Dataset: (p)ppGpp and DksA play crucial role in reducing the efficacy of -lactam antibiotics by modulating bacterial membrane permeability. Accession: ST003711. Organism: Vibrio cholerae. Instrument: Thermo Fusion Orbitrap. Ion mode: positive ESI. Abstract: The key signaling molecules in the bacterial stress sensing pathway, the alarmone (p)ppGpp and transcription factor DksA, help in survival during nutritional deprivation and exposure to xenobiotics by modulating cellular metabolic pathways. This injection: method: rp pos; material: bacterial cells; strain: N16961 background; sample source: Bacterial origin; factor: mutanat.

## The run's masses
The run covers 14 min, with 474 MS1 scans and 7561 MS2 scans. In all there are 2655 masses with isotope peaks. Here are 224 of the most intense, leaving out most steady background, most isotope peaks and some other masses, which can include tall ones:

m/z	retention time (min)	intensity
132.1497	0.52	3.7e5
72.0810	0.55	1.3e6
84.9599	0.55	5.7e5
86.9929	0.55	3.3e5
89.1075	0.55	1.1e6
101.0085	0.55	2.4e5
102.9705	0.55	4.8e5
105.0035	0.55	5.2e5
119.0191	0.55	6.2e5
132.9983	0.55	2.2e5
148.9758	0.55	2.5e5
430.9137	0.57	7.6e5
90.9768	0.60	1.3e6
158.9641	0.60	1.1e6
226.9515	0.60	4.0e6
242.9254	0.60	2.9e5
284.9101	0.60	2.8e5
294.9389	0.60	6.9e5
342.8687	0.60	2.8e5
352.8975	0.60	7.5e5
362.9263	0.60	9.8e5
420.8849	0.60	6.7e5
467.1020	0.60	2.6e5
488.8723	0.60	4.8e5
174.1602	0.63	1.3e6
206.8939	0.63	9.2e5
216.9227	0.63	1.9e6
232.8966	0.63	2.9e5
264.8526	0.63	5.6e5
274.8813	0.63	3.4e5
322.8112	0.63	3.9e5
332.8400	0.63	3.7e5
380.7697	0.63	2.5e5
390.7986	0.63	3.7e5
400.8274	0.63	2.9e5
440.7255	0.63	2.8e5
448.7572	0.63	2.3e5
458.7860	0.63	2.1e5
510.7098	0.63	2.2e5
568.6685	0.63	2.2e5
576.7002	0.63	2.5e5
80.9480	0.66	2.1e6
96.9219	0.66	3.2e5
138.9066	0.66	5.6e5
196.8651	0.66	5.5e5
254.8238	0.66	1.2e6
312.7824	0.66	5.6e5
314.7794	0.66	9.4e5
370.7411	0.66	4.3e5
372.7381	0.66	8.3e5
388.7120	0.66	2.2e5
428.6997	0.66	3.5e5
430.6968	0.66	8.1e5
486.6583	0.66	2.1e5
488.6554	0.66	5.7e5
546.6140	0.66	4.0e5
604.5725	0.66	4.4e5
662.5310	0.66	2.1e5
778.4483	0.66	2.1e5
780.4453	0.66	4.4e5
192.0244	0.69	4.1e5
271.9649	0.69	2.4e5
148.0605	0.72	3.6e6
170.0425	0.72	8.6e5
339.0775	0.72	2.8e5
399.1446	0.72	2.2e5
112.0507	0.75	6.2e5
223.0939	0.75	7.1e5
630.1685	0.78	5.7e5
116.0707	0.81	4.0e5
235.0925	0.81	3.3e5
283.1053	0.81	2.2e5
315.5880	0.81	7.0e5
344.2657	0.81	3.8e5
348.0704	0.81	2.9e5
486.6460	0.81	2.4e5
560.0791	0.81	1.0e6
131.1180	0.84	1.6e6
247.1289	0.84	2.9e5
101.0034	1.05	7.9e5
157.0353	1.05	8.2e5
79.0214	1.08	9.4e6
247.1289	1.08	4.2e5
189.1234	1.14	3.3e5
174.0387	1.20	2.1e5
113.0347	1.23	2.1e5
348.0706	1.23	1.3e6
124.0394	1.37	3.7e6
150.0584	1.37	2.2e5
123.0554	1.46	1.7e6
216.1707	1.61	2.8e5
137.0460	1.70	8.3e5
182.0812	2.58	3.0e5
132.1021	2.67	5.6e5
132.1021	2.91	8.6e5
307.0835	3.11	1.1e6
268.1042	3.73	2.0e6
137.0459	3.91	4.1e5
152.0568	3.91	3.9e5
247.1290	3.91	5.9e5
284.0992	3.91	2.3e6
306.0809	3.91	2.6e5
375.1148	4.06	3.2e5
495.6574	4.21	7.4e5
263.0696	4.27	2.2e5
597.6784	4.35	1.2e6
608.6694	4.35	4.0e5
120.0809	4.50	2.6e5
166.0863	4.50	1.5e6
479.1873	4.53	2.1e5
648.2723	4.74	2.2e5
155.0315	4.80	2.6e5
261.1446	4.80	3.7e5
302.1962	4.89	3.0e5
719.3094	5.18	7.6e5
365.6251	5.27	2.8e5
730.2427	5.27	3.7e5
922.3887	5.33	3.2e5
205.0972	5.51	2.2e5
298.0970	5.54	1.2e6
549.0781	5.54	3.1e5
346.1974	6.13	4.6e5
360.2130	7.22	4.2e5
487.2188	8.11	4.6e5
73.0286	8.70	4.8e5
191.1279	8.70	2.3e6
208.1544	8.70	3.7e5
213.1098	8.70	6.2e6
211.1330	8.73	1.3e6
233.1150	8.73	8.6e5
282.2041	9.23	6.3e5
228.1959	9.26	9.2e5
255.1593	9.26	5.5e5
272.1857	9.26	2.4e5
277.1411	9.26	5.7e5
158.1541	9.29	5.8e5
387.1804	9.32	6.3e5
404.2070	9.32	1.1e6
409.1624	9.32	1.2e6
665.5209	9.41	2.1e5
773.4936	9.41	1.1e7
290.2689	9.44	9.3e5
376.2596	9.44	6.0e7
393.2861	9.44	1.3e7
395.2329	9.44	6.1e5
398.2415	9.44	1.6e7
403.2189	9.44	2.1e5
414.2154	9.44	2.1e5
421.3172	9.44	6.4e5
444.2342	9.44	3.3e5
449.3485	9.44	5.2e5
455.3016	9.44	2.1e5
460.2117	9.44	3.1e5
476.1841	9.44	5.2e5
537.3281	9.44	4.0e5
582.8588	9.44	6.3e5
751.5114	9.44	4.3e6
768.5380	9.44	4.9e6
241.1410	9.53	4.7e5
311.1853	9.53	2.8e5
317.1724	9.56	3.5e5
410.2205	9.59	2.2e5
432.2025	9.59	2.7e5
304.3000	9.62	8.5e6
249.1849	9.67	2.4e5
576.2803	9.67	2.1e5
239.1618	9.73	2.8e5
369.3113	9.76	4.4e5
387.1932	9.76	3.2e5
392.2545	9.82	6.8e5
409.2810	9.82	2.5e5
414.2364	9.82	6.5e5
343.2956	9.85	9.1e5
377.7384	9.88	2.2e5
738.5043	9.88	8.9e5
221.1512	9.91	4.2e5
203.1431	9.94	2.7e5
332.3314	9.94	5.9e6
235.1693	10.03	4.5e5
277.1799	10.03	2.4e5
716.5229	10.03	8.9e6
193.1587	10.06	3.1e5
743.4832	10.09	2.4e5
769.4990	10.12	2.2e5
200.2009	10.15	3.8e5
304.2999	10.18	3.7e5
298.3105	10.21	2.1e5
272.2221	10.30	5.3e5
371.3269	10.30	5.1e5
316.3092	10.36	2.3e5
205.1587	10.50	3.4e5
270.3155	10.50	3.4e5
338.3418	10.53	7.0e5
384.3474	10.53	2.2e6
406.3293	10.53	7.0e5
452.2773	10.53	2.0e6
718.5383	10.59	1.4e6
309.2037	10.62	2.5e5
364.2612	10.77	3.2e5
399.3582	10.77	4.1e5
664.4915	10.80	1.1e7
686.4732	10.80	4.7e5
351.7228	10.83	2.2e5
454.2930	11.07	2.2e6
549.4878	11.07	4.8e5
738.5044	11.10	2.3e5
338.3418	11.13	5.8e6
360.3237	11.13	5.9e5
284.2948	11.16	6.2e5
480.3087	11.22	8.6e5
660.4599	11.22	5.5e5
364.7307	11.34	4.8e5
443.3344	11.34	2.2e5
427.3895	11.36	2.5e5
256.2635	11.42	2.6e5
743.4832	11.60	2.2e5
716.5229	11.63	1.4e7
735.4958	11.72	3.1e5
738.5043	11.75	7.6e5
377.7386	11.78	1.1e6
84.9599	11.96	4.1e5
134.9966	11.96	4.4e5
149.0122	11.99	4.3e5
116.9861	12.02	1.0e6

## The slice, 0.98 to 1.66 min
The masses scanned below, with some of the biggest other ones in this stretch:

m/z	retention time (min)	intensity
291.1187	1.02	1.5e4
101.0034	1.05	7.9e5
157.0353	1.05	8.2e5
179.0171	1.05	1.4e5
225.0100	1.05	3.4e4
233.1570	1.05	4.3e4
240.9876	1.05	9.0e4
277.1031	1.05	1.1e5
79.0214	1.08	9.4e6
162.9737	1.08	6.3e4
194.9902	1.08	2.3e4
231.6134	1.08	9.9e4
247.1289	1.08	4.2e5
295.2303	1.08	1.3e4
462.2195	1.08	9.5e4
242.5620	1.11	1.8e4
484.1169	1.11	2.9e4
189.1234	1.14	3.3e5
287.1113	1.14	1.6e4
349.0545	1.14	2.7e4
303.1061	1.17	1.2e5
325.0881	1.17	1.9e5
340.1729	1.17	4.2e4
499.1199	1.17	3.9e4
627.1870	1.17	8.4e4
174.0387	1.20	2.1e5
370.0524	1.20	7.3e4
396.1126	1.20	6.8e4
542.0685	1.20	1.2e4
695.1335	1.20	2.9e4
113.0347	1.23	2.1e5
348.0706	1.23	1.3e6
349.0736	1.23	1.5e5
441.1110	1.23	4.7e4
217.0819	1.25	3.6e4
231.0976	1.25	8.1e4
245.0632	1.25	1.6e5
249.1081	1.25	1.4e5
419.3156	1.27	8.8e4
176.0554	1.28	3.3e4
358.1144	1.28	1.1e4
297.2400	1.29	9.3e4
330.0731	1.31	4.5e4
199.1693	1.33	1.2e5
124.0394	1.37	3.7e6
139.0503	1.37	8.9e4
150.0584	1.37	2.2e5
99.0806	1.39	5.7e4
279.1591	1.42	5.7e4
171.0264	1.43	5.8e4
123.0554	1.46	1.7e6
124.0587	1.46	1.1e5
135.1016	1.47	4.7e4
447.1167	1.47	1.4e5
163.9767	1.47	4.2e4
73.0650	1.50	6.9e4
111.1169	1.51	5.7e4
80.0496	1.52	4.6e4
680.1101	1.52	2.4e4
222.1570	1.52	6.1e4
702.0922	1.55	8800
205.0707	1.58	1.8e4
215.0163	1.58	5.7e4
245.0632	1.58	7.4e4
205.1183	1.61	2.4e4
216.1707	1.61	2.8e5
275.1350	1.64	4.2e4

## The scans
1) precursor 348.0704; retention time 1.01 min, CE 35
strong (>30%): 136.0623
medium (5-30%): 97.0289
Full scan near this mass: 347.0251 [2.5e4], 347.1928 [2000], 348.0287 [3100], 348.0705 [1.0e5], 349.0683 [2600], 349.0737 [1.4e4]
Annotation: Tentatively adenosine 5'-monophosphate, Nc1ncnc2c1ncn2C1OC(COP(=O)(O)O)C(O)C1O or a related isomer (C10H14N5O7P, [M+H]+). This scan alone may not settle the call. (p = 0.57).
Chance of each structure:
- adenosine 5'-monophosphate, Nc1ncnc2c1ncn2C1OC(COP(=O)(O)O)C(O)C1O as [M+H]+: 0.43
- 2'-Adenylic acid, Nc1ncnc2c1ncn2C1OC(CO)C(O)C1OP(=O)(O)O as [M+H]+: 0.11
- 3'-AMP, Nc1ncnc2c1ncn2C1OC(CO)C(OP(=O)(O)O)C1O as [M+H]+: 0.04
- Alpha-adenosine monophosphate, Nc1ncnc2ncn(C3OC(COP(=O)(O)O)C(O)C3O)c12 as [M+H]+: 0.03
- Nc1ncnc2c1ncn2C1OC(CO)C(O[P+](O)(O)O)C1O as [M]+: 0.03
- not listed: 0.36
Annotated peaks:
- 97.0289 C5H5O2+
- 136.0623 C5H6N5+

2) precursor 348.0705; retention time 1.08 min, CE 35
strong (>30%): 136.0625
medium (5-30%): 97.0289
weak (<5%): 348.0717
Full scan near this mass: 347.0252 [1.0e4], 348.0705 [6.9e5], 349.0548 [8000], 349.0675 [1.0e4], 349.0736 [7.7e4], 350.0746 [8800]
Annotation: Tentatively adenosine 5'-monophosphate, Nc1ncnc2c1ncn2C1OC(COP(=O)(O)O)C(O)C1O or a related isomer (C10H14N5O7P, [M+H]+). This scan alone may not settle the call. (p = 0.59).
Chance of each structure:
- adenosine 5'-monophosphate, Nc1ncnc2c1ncn2C1OC(COP(=O)(O)O)C(O)C1O as [M+H]+: 0.37
- 2'-Adenylic acid, Nc1ncnc2c1ncn2C1OC(CO)C(O)C1OP(=O)(O)O as [M+H]+: 0.10
- 3'-AMP, Nc1ncnc2c1ncn2C1OC(CO)C(OP(=O)(O)O)C1O as [M+H]+: 0.04
- Nc1ncnc2c1ncn2C1OC(CO)C(O[P+](O)(O)O)C1O as [M]+: 0.03
- Alpha-adenosine monophosphate, Nc1ncnc2ncn(C3OC(COP(=O)(O)O)C(O)C3O)c12 as [M+H]+: 0.03
- not listed: 0.43
Annotated peaks:
- 97.0289 C5H5O2+
- 136.0625 C5H6N5+
- 348.0717 C10H15N5O7P+ (precursor)

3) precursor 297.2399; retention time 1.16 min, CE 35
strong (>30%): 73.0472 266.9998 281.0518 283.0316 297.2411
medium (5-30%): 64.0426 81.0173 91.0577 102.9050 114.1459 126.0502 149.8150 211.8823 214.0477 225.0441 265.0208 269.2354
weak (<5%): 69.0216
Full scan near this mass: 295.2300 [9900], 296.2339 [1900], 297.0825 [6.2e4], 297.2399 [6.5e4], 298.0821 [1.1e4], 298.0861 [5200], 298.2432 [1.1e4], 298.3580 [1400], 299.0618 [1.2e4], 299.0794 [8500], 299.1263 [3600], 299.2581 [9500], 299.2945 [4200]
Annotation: Ion formula C16H34NaO3+; adduct and structure open. This ion alone may not settle the call. Some main peaks are unassigned, so the spectrum may be mixed.

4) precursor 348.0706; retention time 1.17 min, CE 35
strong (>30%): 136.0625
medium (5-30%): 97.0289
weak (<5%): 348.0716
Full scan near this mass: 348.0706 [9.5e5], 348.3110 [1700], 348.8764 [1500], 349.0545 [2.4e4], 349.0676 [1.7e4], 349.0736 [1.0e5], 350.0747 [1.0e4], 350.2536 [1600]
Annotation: Tentatively adenosine 5'-monophosphate, Nc1ncnc2c1ncn2C1OC(COP(=O)(O)O)C(O)C1O or a related isomer (C10H14N5O7P, [M+H]+). This scan alone may not settle the call. (p = 0.57).
Chance of each structure for C10H14N5O7P [M+H]+:
- adenosine 5'-monophosphate, Nc1ncnc2c1ncn2C1OC(COP(=O)(O)O)C(O)C1O: 0.37
- 2'-Adenylic acid, Nc1ncnc2c1ncn2C1OC(CO)C(O)C1OP(=O)(O)O: 0.14
- 3'-AMP, Nc1ncnc2c1ncn2C1OC(CO)C(OP(=O)(O)O)C1O: 0.04
- Alpha-adenosine monophosphate, Nc1ncnc2ncn(C3OC(COP(=O)(O)O)C(O)C3O)c12: 0.03
- not listed: 0.42
Annotated peaks:
- 97.0289 C5H5O2+
- 136.0625 C5H6N5+
- 348.0716 C10H15N5O7P+ (precursor)

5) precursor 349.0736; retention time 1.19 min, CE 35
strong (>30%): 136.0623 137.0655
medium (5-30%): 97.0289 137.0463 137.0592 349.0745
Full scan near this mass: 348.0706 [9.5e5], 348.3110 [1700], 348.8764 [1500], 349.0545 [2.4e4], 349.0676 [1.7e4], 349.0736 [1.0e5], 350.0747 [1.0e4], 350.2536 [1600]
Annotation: Tentatively adenosine 5'-monophosphate, Nc1ncnc2c1ncn2C1OC(COP(=O)(O)O)C(O)C1O or a related isomer (C10H14N5O7P, [M+H]+). What was isolated is the M+1 isotope of that ion. (p = 0.57)

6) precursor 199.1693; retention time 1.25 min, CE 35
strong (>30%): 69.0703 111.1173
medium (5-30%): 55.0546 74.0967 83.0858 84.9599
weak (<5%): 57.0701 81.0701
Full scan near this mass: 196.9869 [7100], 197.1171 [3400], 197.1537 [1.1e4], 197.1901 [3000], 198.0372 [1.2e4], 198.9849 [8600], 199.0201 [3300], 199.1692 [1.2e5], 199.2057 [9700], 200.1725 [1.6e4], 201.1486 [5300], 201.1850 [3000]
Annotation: Ion formula C12H23O2+; adduct and structure open. (p = 1.00).
Annotated peaks:
- 55.0546 C4H7+ (C8H16O2 lost)
- 57.0701 C4H9+ (C8H14O2 lost)
- 69.0703 C5H9+ (C7H14O2 lost)
- 81.0701 C6H9+ (C6H14O2 lost)
- 83.0858 C6H11+ (C6H12O2 lost)
- 111.1173 C8H15+ (C4H8O2 lost)

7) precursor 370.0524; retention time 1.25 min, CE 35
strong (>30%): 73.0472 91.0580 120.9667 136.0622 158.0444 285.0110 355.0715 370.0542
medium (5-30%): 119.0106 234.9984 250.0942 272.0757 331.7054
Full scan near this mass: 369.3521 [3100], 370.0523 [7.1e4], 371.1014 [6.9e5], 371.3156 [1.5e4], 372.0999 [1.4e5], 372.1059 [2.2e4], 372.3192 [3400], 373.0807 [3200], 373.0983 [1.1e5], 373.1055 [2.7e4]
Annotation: This mass peaks at the same time as that of scan 1, and together they fit one molecule, C10H14N5O7P, as [M+H]+ there and [M+Na]+ here. Tentatively adenosine 5'-monophosphate, Nc1ncnc2c1ncn2C1OC(COP(=O)(O)O)C(O)C1O (C10H14N5O7P, [M+Na]+).

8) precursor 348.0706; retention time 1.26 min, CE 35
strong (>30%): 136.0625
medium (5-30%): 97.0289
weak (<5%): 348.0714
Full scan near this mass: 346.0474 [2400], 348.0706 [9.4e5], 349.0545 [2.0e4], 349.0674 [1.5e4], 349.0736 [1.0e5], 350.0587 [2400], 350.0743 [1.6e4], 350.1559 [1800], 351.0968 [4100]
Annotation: Tentatively adenosine 5'-monophosphate, Nc1ncnc2c1ncn2C1OC(COP(=O)(O)O)C(O)C1O or a related isomer (C10H14N5O7P, [M+H]+). (p = 0.63).
Chance of each structure:
- adenosine 5'-monophosphate, Nc1ncnc2c1ncn2C1OC(COP(=O)(O)O)C(O)C1O as [M+H]+: 0.41
- 2'-Adenylic acid, Nc1ncnc2c1ncn2C1OC(CO)C(O)C1OP(=O)(O)O as [M+H]+: 0.11
- 3'-AMP, Nc1ncnc2c1ncn2C1OC(CO)C(OP(=O)(O)O)C1O as [M+H]+: 0.05
- Alpha-adenosine monophosphate, Nc1ncnc2ncn(C3OC(COP(=O)(O)O)C(O)C3O)c12 as [M+H]+: 0.04
- Nc1ncnc2c1ncn2C1OC(CO)C(O[P+](O)(O)O)C1O as [M]+: 0.03
- not listed: 0.36
Annotated peaks:
- 97.0289 C5H5O2+
- 136.0625 C5H6N5+
- 348.0714 C10H15N5O7P+ (precursor)

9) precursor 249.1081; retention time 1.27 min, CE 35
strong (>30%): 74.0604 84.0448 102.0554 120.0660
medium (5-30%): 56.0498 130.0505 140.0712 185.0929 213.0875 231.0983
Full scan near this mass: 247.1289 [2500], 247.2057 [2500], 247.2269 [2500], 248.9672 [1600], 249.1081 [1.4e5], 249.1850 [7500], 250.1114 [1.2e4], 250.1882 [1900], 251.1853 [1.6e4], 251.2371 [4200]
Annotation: Likely gamma-glutamylthreonine, CC(O)C(NC(=O)CCC(N)C(=O)O)C(=O)O (C9H16N2O6, [M+H]+). (p = 0.76). Likely class: Carboxylic acids and derivatives.
Chance of each structure for C9H16N2O6 [M+H]+:
- gamma-glutamylthreonine, CC(O)C(NC(=O)CCC(N)C(=O)O)C(=O)O: 0.76
- not listed: 0.24
Annotated peaks:
- 56.0498 C3H6N+ (C6H11NO6 lost)
- 74.0604 C3H8NO+ (C6H9NO5 lost)
- 84.0448 C4H6NO+ (C5H11NO5 lost)
- 102.0554 C4H8NO2+ (*CCC(N)C(=O)O)
- 120.0660 C4H10NO3+ (*NC(C(=O)O)C(C)O)
- 130.0505 C5H8NO3+ (*C(=O)CCC(N)C(=O)O)
- 140.0712 C7H10NO2+ (C2H7NO4 lost)
- 185.0929 C8H13N2O3+ (CH2O2 + H2O lost)
- 213.0875 C9H13N2O4+ (2 H2O lost)
- 231.0983 C9H15N2O5+ (H2O lost)

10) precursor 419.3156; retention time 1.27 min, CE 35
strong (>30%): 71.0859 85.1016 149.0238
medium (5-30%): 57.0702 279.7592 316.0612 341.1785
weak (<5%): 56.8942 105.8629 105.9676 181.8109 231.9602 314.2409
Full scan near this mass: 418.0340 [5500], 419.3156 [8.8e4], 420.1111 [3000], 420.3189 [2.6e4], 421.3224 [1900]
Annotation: Formula candidates: C26H43O4+, score 0.86. Top candidate: [M+H]+ of C26H42O4. Under C26H43O4+: fragments: 149.0238 C8H5O3+, 85.1016 C6H13+, 71.0859 C5H11+, 57.0702 C4H9+. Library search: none.

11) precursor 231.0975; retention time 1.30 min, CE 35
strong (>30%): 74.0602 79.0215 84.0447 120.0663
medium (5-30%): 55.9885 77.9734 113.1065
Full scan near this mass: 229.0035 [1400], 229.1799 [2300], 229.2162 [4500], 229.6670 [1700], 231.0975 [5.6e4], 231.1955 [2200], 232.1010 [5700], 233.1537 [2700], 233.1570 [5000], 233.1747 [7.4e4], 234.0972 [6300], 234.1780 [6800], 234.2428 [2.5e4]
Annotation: Elutes with scan 9, and the two masses fit one molecule, C9H16N2O6, as [M+H]+ there and [M+H-H2O]+ here. That would make the ion C9H15N2O5+.
Chance of each structure for C9H14N2O5 [M+H]+:
- CC(O)C(NC(=O)C1CCC(=O)N1)C(=O)O: 0.14
- not listed: 0.86
Annotated peaks:
- 74.0602 C3H8NO+ (C6H7NO4 lost)
- 84.0447 C4H6NO+ (C5H9NO4 lost)
- 120.0663 C4H10NO3+ (C5H5NO2 lost)

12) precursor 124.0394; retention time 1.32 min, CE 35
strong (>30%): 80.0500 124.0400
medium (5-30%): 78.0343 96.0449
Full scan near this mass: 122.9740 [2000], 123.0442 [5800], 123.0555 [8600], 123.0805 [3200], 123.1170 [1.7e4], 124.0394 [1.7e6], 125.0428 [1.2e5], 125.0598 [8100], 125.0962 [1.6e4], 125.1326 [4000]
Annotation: nicotinic acid, C6H5NO2, [M+H]+, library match (level 2). SMILES O=C(O)c1cccnc1 The spectrum does not separate it from Isonicotinic acid (O=C(O)c1ccncc1).
Annotated peaks:
- 78.0343 C5H4N+ (CH2O2 lost)
- 80.0500 C5H6N+ (CO2 lost)
- 96.0449 C5H6NO+ (CO lost)
- 124.0400 C6H6NO2+ (precursor)

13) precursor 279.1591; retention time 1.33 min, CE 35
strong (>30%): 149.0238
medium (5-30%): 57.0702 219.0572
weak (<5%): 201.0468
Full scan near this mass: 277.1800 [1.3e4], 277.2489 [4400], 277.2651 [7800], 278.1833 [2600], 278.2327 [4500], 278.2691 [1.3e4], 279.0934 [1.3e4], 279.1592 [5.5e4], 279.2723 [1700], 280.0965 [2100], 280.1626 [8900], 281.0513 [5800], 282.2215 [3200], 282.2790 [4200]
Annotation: [M+H]+ of C16H22O4; probably Dibutyl phthalate, CCCCOC(=O)c1ccccc1C(=O)OCCCC or a near isomer. (p = 0.82). Likely class: Benzene and substituted derivatives.
Annotated peaks:
- 57.0702 C4H9+
- 149.0238 C8H5O3+ (C8H18O lost)

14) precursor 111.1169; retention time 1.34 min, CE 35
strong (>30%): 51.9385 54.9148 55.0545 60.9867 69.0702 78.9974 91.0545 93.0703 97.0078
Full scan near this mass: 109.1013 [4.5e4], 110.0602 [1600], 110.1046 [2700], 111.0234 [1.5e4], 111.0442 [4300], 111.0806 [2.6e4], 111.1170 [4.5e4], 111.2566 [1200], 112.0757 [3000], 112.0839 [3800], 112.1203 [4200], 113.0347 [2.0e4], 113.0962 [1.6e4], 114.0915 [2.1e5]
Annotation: Ion formula C8H15+; adduct and structure open. Some main peaks are unassigned, so the spectrum may be mixed. The spectrum may be mixed.

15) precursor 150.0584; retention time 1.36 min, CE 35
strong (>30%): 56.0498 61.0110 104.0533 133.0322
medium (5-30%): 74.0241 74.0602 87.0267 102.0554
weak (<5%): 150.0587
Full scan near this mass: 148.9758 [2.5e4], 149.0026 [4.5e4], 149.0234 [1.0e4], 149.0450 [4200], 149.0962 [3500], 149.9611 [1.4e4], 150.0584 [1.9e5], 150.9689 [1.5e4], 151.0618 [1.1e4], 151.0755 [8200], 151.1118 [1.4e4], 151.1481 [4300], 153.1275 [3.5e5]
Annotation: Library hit: Methionine; C5H11NO2S; [M+H]+; CSCCC(N)C(=O)O.
Annotated peaks:
- 56.0498 C3H6N+ (C2H6O2S lost)
- 61.0110 C2H5S+ (C3H7NO2 lost)
- 74.0241 C2H4NO2+ (C3H8S lost)
- 74.0602 C3H8NO+ (C2H4OS lost)
- 87.0267 C4H7S+ (CH5NO2 lost)
- 102.0554 C4H8NO2+ (CH4S lost)
- 104.0533 C4H10NS+ (CH2O2 lost)
- 133.0322 C5H9O2S+ (NH3 lost)
- 150.0587 C5H12NO2S+ (precursor)

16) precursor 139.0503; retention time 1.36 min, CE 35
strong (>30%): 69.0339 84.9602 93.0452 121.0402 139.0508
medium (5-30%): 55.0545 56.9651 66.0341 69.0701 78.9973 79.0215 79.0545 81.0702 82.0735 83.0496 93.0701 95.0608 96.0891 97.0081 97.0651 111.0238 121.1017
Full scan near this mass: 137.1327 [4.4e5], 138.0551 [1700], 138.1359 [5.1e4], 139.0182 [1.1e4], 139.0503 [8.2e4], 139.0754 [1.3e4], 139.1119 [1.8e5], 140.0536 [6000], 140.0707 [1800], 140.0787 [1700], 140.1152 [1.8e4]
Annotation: Likely formula C6H6N2O2 ([M+H]+, ion C6H7N2O2+). (p = 0.96).
Chance of each structure for C6H6N2O2 [M+H]+:
- Urocanic acid, O=C(O)C=Cc1cnc[nH]1: 0.44
- 2-(1H-pyrimidin-6-ylidene)acetic acid, O=C(O)C=C1C=CN=CN1: 0.10
- 2-cyanoethyl-isoxazolin-5-one, N#CCCC1=NOC(=O)C1: 0.03
- 1H-1,4-diazepine-7-carboxylic acid, O=C(O)C1=CC=NC=CN1: 0.03
- 3-imino-4H-pyridine-2-carboxylic acid, N=C1CC=CN=C1C(=O)O: 0.03
- not listed: 0.37
Annotated peaks:
- 55.0545 C4H7+ (C2N2O2 lost)
- 66.0341 C4H4N+ (C2H3NO2 lost)
- 69.0339 C4H5O+ (C2H2N2O lost)
- 83.0496 C5H7O+ (CN2O lost)
- 93.0452 C5H5N2+ (CH2O2 lost)
- 95.0608 C5H7N2+ (CO2 lost)
- 121.0402 C6H5N2O+ (H2O lost)
- 139.0508 C6H7N2O2+ (precursor)

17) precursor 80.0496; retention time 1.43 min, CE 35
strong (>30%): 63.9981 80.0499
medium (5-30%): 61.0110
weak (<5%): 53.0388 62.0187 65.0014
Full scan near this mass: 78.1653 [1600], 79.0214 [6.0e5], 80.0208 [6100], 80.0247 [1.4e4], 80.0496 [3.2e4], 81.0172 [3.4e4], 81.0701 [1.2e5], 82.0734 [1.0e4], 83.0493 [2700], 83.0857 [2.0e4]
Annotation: Ion formula C5H6N+; adduct and structure open. This scan alone may not settle the call. Some main peaks are unassigned, so the spectrum may be mixed.

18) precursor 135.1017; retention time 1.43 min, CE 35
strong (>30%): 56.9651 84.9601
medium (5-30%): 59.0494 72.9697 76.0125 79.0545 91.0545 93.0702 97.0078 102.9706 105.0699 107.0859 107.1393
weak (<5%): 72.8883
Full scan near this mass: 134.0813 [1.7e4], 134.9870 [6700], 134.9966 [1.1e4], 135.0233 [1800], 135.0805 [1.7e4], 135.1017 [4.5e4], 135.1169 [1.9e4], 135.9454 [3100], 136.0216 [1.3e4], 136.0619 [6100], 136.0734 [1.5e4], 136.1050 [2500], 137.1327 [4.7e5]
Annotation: Tentative composition C6H15O3+. Some main peaks are unassigned, so the spectrum may be mixed. The spectrum may be mixed.

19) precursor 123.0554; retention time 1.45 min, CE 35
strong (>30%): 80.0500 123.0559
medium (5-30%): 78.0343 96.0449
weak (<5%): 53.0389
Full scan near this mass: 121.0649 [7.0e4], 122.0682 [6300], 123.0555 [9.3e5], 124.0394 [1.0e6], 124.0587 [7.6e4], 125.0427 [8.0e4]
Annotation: Putatively Nicotinamide (C6H6N2O, [M+H]+): NC(=O)c1cccnc1. Class: Organoheterocyclic compounds > Pyridines and derivatives.
Annotated peaks:
- 53.0389 C4H5+ (C2H2N2O lost)
- 78.0343 C5H4N+ (CH3NO lost)
- 80.0500 C5H6N+ (HNCO lost)
- 96.0449 C5H6NO+ (HCN lost)
- 123.0559 C6H7N2O+ (precursor)

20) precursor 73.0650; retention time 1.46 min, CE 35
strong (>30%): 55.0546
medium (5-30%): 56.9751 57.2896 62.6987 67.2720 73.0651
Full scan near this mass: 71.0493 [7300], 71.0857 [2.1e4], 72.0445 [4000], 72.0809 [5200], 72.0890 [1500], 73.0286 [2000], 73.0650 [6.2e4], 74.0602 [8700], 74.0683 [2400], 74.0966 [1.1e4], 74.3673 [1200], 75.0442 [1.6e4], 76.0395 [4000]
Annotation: Ion formula C4H9O+; adduct and structure open. (p = 0.99).
Chance of each structure for C4H8O [M+H]+:
- 2-methylpropanal, CC(C)C=O: 0.14
- Butanone, CCC(C)=O: 0.06
- not listed: 0.80
Annotated peaks:
- 55.0546 C4H7+ (H2O lost)
- 73.0651 C4H9O+ (precursor)

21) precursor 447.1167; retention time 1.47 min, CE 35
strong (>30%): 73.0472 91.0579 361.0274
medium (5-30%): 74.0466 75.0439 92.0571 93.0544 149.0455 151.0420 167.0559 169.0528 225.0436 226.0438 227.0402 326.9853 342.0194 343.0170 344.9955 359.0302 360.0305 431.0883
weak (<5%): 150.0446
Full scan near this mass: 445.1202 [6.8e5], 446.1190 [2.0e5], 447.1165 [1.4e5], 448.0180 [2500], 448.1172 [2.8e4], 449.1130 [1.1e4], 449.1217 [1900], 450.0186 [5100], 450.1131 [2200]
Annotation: Small ions: 149.0455 C5H9O5+, 75.0439 C3H7O2+. No formula scored well. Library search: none.

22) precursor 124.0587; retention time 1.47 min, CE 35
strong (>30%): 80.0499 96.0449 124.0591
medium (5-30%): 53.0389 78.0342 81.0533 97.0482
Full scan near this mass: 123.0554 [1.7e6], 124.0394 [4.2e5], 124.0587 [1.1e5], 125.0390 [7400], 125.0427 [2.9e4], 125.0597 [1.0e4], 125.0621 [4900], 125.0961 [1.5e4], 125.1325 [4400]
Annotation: Likely Nicotinamide, NC(=O)c1cccnc1 (C6H6N2O, [M+H]+). (p = 0.85) Likely class: Pyridines and derivatives. What was isolated is the M+1 isotope of that ion. The spectrum may be mixed.

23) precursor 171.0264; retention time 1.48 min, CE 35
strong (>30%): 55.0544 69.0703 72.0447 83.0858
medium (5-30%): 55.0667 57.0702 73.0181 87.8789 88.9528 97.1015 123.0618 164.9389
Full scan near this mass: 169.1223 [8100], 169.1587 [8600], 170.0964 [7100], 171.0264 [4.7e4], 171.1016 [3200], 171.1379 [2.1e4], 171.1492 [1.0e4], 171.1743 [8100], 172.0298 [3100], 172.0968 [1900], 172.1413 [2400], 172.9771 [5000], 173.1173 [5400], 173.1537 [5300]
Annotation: No formula scored well. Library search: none.

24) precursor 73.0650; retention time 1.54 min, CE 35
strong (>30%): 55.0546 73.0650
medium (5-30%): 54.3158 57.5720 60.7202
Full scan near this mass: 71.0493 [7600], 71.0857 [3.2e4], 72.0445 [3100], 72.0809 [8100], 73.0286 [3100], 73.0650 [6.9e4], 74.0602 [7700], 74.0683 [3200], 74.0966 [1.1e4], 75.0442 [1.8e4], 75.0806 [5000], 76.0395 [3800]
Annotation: Likely formula C4H8O ([M+H]+, ion C4H9O+). (p = 0.90). Likely class: Organooxygen compounds. This scan alone may not settle the call.
Chance of each structure for C4H8O [M+H]+:
- 2-methylpropanal, CC(C)C=O: 0.23
- 3-Buten-1-ol, C=CCCO: 0.06
- Cyclobutanol, OC1CCC1: 0.06
- Butanone, CCC(C)=O: 0.05
- not listed: 0.60
Annotated peaks:
- 55.0546 C4H7+ (H2O lost)
- 73.0650 C4H9O+ (precursor)

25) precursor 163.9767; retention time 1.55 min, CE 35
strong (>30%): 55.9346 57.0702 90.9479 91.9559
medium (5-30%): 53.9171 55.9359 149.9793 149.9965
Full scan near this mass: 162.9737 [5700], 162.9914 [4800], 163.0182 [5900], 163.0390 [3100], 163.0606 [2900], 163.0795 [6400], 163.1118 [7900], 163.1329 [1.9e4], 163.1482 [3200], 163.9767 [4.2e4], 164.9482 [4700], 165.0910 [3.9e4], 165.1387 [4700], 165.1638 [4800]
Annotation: Reads as inorganic or metal-containing ion. (p = 0.80)

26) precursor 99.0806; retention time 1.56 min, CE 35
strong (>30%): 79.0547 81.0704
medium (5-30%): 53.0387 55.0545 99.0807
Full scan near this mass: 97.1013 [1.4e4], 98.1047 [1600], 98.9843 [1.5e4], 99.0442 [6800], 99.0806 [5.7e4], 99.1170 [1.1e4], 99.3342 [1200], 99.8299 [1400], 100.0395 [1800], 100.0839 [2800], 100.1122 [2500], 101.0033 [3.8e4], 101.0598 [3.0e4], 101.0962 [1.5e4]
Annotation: Likely formula C6H10O ([M+H]+, ion C6H11O+). (p = 0.78).
Chance of each structure for C6H10O [M+H]+:
- Cyclohexanone, O=C1CCCCC1: 0.21
- 3-methylcyclopentanone, CC1CCC(=O)C1: 0.08
- 4-hexen-3-one, CC=CC(=O)CC: 0.07
- not listed: 0.64
Annotated peaks:
- 53.0387 C4H5+ (C2H6O lost)
- 55.0545 C4H7+ (C2H4O lost)
- 81.0704 C6H9+ (H2O lost)
- 99.0807 C6H11O+ (precursor)

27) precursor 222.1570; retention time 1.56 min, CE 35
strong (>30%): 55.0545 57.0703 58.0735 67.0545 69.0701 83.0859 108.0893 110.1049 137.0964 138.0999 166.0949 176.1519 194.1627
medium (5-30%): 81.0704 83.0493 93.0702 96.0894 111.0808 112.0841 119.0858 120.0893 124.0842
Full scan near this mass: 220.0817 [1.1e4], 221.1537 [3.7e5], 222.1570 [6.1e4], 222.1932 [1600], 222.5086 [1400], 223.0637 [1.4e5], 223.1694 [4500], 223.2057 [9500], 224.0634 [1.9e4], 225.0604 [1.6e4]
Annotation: Ion formula C14H21O2+; adduct and structure open. What was isolated is the M+1 isotope of that ion.

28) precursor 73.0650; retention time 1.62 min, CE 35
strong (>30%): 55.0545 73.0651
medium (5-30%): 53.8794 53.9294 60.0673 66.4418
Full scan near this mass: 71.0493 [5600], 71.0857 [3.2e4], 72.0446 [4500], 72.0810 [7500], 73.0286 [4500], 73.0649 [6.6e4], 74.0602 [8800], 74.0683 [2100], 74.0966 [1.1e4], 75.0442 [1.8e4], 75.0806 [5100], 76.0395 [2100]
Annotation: Ion formula C4H9O+; adduct and structure open. (p = 0.97).
Chance of each structure for C4H8O [M+H]+:
- 2-methylpropanal, CC(C)C=O: 0.34
- Butanone, CCC(C)=O: 0.11
- Butanal, CCCC=O: 0.08
- not listed: 0.47
Annotated peaks:
- 55.0545 C4H7+ (H2O lost)
- 73.0651 C4H9O+ (precursor)

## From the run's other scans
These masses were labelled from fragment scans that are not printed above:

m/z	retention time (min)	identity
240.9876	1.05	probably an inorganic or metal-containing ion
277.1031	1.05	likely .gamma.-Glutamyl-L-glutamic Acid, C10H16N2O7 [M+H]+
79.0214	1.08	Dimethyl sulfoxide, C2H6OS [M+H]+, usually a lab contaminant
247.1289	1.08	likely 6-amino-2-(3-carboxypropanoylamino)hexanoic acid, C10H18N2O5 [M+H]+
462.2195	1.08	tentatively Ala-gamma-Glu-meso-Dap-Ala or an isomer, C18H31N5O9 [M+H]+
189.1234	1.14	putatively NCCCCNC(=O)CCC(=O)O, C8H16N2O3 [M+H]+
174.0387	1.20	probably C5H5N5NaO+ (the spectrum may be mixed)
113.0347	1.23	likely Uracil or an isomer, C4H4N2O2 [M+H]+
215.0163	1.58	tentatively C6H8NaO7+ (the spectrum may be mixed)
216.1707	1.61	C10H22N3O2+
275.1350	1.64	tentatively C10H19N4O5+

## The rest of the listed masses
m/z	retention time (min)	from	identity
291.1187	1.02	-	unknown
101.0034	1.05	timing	probably [M+Na]+ of the molecule that gives 79.0214 (Dimethyl sulfoxide), usually a lab contaminant
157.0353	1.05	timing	probably [2M+H]+ of the molecule that gives 79.0214 (Dimethyl sulfoxide), usually a lab contaminant
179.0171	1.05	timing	probably [2M+Na]+ of the molecule that gives 79.0214 (Dimethyl sulfoxide), usually a lab contaminant
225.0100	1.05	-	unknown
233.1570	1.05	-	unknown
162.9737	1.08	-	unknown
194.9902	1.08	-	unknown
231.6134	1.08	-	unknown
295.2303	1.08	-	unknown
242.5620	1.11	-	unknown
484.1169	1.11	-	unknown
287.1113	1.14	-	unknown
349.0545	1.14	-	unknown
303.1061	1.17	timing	probably [2M+H]+ of the molecule that gives 174.0387 (C5H5N5O)
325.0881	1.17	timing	probably [2M+Na]+ of the molecule that gives 174.0387 (C5H5N5O)
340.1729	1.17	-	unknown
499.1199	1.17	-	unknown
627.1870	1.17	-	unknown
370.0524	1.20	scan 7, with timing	probably [M+Na]+ of the molecule that gives 348.0706 (tentatively adenosine 5'-monophosphate or an isomer)
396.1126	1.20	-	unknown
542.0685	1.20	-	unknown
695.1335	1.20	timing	probably [2M+H]+ of the molecule that gives 348.0706 (tentatively adenosine 5'-monophosphate or an isomer)
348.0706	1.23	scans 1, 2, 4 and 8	tentatively adenosine 5'-monophosphate or an isomer, C10H14N5O7P [M+H]+
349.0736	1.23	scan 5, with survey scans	probably an isotope peak of 348.0706
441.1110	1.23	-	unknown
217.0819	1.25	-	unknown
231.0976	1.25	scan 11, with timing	probably [M+H-H2O]+ of the molecule that gives 249.1081 (likely gamma-glutamylthreonine)
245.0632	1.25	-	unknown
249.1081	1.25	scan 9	likely gamma-glutamylthreonine, C9H16N2O6 [M+H]+
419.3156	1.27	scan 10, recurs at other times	unknown (perhaps background, or a peak's tail)
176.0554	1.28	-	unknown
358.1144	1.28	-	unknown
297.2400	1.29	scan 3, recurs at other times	probably C16H34NaO3+ (the spectrum may be mixed) (perhaps background, or a peak's tail)
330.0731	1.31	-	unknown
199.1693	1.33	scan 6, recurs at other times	C12H23O2+ (perhaps background, or a peak's tail)
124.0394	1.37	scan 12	putatively nicotinic acid or an isomer, C6H5NO2 [M+H]+
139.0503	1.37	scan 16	probably C6H6N2O2 [M+H]+
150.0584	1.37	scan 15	putatively Methionine, C5H11NO2S [M+H]+
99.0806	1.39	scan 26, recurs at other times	probably C6H10O [M+H]+ (perhaps background, or a peak's tail)
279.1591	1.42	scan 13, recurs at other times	likely Dibutyl phthalate or an isomer, C16H22O4 [M+H]+, usually a lab contaminant (perhaps background, or a peak's tail)
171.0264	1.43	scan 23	unknown
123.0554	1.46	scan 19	putatively Nicotinamide, C6H6N2O [M+H]+
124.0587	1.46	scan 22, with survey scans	probably an isotope peak of 123.0554
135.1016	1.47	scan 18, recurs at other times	tentatively C6H15O3+ (the spectrum may be mixed) (perhaps background, or a peak's tail)
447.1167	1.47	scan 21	unknown
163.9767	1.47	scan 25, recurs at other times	probably an inorganic or metal-containing ion (perhaps background, or a peak's tail)
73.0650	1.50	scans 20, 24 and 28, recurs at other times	probably C4H8O [M+H]+ (perhaps background, or a peak's tail)
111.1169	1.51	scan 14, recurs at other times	probably C8H15+ (the spectrum may be mixed) (perhaps background, or a peak's tail)
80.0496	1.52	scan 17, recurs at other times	probably C5H6N+ (the spectrum may be mixed) (perhaps background, or a peak's tail)
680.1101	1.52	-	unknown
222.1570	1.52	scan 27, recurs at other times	perhaps an isotope peak of C14H21O2+ (perhaps background, or a peak's tail)
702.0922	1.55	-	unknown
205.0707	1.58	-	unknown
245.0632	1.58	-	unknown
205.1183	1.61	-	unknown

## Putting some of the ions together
- At 1.08 min, 4 masses probably come from one molecule, Dimethyl sulfoxide (C2H6OS), usually a lab contaminant: 79.0214 [M+H]+, 101.0034 [M+Na]+, 157.0353 [2M+H]+ and 179.0171 [2M+Na]+.
- At 1.20 min, 3 masses probably come from one molecule, C5H5N5O: 174.0387 [M+Na]+, 303.1061 [2M+H]+ and 325.0881 [2M+Na]+.
- At 1.23 min, 3 masses probably come from one molecule, tentatively adenosine 5'-monophosphate or an isomer (C10H14N5O7P): 348.0706 [M+H]+, 370.0524 [M+Na]+ and 695.1335 [2M+H]+.
- At 1.25 min, 2 masses probably come from one molecule, likely gamma-glutamylthreonine (C9H16N2O6): 249.1081 [M+H]+ and 231.0976 [M+H-H2O]+.